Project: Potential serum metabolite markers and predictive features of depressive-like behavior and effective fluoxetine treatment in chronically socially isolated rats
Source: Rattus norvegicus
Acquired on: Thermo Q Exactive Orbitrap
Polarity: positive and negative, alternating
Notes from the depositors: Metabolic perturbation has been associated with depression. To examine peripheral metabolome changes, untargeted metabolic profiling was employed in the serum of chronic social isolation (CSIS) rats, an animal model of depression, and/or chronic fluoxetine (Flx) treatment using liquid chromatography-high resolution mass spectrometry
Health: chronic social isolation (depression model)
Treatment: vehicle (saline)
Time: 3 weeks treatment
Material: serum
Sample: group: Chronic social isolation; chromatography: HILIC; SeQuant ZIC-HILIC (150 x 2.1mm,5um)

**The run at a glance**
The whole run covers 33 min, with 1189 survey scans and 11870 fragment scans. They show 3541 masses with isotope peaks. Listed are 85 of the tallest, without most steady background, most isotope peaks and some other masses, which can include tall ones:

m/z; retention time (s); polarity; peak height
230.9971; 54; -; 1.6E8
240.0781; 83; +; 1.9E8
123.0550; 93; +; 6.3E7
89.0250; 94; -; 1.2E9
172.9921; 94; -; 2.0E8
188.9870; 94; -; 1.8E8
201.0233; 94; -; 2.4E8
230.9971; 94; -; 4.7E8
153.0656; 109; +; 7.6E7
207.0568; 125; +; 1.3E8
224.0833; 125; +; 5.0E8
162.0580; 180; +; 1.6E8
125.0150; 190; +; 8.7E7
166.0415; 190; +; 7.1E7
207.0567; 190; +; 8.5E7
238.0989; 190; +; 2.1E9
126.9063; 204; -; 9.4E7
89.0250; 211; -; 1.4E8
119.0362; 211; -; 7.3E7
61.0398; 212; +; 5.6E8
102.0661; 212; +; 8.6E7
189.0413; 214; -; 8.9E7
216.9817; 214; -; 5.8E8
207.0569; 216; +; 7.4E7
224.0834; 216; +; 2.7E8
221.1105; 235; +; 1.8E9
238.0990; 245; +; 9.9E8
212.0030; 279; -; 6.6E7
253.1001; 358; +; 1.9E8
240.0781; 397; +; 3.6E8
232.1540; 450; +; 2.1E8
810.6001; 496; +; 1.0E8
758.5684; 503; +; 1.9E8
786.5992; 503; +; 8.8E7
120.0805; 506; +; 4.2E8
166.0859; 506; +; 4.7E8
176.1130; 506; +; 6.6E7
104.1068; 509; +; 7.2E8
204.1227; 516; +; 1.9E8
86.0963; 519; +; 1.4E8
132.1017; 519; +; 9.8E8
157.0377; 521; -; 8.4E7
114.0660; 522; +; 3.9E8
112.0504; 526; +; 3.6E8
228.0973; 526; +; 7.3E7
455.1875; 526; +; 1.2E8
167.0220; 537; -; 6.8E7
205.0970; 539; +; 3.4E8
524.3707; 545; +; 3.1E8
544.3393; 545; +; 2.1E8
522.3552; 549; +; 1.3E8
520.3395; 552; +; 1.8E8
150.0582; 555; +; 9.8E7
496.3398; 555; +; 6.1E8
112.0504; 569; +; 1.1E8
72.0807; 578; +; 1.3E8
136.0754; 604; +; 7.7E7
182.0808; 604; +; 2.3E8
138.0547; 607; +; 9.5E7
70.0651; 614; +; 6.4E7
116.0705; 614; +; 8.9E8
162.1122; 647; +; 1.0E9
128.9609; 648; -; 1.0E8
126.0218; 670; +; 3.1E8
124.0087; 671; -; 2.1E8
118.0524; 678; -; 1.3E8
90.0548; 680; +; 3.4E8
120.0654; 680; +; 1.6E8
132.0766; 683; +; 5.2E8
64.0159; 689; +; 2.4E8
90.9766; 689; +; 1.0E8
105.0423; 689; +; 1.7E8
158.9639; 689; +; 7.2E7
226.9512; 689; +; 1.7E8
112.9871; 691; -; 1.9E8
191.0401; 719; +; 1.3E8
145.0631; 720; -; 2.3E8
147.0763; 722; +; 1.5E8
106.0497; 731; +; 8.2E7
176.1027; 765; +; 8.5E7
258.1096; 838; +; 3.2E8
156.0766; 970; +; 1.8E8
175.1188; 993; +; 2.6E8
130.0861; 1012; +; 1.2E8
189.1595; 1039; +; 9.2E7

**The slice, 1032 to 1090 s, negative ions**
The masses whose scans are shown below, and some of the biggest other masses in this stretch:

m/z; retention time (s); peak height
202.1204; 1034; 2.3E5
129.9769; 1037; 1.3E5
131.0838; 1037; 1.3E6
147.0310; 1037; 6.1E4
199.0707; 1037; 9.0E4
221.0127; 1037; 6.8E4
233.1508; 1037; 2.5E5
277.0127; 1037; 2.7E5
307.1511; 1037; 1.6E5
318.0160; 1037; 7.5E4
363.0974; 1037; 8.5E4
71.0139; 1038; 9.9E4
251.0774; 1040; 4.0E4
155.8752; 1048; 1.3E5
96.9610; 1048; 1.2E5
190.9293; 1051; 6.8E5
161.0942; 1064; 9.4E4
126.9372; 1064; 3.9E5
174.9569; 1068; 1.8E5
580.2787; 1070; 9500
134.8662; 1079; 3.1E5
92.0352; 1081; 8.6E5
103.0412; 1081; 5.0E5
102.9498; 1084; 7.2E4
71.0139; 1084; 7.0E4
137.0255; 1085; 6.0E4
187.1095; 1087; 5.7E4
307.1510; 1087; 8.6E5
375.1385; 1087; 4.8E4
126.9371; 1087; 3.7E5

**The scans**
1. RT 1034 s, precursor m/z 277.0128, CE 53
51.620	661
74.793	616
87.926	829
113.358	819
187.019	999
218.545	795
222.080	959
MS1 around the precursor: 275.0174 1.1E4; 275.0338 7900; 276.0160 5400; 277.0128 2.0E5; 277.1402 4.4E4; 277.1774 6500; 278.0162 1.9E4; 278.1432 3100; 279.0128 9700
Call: Tentative composition C8H9N2O7S-. Some main peaks are unassigned, so the spectrum may be mixed.

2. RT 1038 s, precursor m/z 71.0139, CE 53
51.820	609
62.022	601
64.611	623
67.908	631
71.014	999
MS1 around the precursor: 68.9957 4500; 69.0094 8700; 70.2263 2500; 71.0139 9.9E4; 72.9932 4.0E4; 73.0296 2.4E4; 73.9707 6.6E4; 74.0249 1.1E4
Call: Tentative composition C3H3O2-. Another ion of the same compound would help confirm this. Some main peaks are unassigned, so the spectrum may be mixed.

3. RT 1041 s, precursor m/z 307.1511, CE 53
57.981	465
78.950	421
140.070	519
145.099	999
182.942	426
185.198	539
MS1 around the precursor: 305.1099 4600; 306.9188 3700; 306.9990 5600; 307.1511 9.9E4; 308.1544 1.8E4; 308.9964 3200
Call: [M-H]- of C12H24N2O7; best candidate, uncertain: fructosyl-lysine, NC(CCCCNCC(=O)C(O)C(O)C(O)CO)C(=O)O. Some main peaks are unassigned, so the spectrum may be mixed.

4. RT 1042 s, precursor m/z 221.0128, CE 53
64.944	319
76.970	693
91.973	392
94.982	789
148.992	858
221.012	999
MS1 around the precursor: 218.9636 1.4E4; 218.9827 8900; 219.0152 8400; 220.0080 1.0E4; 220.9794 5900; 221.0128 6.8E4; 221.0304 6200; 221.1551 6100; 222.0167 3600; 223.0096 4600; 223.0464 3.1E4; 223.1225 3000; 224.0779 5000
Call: Likely inorganic or metal-containing ion. Confidence 0.80.

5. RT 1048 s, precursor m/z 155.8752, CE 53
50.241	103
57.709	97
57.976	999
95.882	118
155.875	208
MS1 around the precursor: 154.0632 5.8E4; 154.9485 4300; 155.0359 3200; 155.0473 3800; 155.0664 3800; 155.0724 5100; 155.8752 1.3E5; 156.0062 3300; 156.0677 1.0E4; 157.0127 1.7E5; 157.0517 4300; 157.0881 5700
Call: Likely inorganic or metal-containing ion. This scan alone may not settle the call. Confidence 0.78.

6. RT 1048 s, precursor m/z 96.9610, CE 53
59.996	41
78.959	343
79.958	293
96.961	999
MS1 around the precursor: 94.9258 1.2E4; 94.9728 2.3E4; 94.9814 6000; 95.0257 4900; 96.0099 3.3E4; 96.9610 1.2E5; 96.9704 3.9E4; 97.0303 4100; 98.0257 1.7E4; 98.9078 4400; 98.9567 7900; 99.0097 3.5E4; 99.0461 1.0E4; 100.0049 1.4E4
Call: Likely inorganic or metal-containing ion. This scan alone may not settle the call. Confidence 0.78.

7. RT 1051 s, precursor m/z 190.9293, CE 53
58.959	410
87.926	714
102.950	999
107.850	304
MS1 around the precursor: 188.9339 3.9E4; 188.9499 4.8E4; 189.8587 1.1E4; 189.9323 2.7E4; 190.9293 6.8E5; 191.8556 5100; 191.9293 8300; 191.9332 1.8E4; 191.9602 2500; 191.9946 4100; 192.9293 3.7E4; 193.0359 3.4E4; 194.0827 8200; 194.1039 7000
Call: Likely inorganic or metal-containing ion. Confidence 0.65.

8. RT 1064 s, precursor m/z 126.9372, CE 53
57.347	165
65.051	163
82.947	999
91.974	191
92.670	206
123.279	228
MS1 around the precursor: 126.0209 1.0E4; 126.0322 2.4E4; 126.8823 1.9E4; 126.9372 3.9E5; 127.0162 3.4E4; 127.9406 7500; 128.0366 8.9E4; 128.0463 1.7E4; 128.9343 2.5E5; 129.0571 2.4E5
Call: Likely inorganic or metal-containing ion. Confidence 0.80.

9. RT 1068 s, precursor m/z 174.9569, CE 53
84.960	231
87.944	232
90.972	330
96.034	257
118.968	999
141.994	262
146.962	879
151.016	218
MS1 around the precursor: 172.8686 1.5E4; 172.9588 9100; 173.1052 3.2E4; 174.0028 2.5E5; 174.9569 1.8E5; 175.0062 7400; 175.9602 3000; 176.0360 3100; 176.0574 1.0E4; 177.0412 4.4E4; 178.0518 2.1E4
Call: Reads as calcium adduct ion (CaC3H3O6-). Confidence 0.89.

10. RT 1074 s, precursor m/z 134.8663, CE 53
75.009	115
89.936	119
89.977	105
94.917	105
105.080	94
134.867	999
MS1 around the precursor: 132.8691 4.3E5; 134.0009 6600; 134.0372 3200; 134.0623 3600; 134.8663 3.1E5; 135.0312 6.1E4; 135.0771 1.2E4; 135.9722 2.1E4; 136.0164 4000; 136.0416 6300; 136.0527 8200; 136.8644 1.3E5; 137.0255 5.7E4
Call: Likely inorganic or metal-containing ion. Confidence 0.65.

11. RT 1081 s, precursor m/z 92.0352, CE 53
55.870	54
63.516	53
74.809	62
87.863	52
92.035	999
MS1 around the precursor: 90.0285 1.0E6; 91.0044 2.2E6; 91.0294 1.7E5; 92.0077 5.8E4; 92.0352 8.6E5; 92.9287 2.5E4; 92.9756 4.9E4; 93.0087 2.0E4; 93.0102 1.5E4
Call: Tentative composition C2H6NO3-. This scan alone may not settle the call.

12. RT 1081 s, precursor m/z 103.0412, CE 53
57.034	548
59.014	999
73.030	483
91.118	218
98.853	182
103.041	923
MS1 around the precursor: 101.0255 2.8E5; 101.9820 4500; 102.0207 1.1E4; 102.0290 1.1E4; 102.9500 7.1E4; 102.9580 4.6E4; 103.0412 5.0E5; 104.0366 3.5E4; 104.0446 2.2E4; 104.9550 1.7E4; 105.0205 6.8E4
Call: No confident match or formula.

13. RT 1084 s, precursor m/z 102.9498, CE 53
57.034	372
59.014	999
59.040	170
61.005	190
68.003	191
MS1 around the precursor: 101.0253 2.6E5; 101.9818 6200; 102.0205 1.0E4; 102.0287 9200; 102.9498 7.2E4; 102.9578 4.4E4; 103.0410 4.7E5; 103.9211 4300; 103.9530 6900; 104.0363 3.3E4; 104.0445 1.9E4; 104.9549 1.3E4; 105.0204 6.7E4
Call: No annotation. The spectrum may be mixed.

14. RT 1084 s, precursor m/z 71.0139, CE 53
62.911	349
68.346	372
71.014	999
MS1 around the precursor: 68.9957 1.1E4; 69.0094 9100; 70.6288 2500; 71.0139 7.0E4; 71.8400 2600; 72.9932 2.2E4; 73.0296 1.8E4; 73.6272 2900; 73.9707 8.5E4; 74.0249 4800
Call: Tentative composition C3H3O2-. May be an in-source fragment.

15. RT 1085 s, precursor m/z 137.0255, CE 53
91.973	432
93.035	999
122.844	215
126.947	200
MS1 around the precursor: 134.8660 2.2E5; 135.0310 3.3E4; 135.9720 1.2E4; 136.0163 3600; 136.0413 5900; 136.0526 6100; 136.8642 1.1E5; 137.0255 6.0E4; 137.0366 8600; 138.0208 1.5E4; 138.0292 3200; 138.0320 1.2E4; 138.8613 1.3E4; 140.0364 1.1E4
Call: Likely inorganic or metal-containing ion. Confidence 0.65. The spectrum may be mixed.

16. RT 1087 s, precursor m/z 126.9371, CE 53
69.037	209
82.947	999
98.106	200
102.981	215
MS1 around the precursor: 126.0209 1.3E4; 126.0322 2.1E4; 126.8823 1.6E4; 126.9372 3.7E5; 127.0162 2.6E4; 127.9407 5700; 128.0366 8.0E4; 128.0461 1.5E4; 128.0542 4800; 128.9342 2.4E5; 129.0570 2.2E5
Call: Likely inorganic or metal-containing ion. Confidence 0.65.

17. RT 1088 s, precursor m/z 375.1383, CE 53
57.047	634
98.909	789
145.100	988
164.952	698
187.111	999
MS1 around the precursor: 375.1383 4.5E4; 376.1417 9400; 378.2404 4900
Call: Ion C13H24N2NaO9-, likely [M-H+HCOONa]- of C12H24N2O7; structure open. Another ion of the same compound would help confirm this. Confidence 0.77.
Fragment ions: 57.047: C2H5N2- | 187.111: C11H16NaO-

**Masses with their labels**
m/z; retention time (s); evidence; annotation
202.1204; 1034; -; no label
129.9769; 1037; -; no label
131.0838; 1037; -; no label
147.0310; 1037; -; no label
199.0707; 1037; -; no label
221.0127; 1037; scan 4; probably an inorganic or metal-containing ion
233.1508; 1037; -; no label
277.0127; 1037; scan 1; tentatively C8H9N2O7S- (the spectrum may be mixed)
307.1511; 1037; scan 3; tentatively fructosyl-lysine, C12H24N2O7 [M-H]- (the spectrum may be mixed)
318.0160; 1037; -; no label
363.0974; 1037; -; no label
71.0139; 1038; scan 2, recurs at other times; tentatively C3H3O2- (the spectrum may be mixed) (perhaps background, or a peak's tail)
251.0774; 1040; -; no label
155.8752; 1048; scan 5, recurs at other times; probably an inorganic or metal-containing ion (perhaps background, or a peak's tail)
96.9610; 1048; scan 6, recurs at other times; probably an inorganic or metal-containing ion (perhaps background, or a peak's tail)
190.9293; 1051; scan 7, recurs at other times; probably an inorganic or metal-containing ion (perhaps background, or a peak's tail)
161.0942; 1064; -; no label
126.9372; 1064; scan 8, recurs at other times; probably an inorganic or metal-containing ion (perhaps background, or a peak's tail)
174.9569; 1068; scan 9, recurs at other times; probably a calcium adduct ion (perhaps background, or a peak's tail)
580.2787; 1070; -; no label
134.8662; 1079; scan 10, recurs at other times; probably an inorganic or metal-containing ion (perhaps background, or a peak's tail)
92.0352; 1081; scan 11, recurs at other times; tentatively C2H6NO3- (perhaps background, or a peak's tail)
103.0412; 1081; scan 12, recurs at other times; no label (perhaps background, or a peak's tail)
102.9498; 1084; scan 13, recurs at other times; no label (perhaps background, or a peak's tail)
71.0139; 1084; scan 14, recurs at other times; tentatively C3H3O2- (perhaps background, or a peak's tail)
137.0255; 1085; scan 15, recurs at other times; probably an inorganic or metal-containing ion (perhaps background, or a peak's tail)
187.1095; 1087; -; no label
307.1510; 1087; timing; probably [M-H]- of the molecule that gives 375.1385 (C12H24N2O7)
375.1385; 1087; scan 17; probably C12H24N2O7 [M-H+HCOONa]-
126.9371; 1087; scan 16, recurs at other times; probably an inorganic or metal-containing ion (perhaps background, or a peak's tail)

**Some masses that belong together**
- At 1087 s, 2 masses probably come from one molecule, C12H24N2O7: 375.1385 [M-H+HCOONa]- and 307.1510 [M-H]-.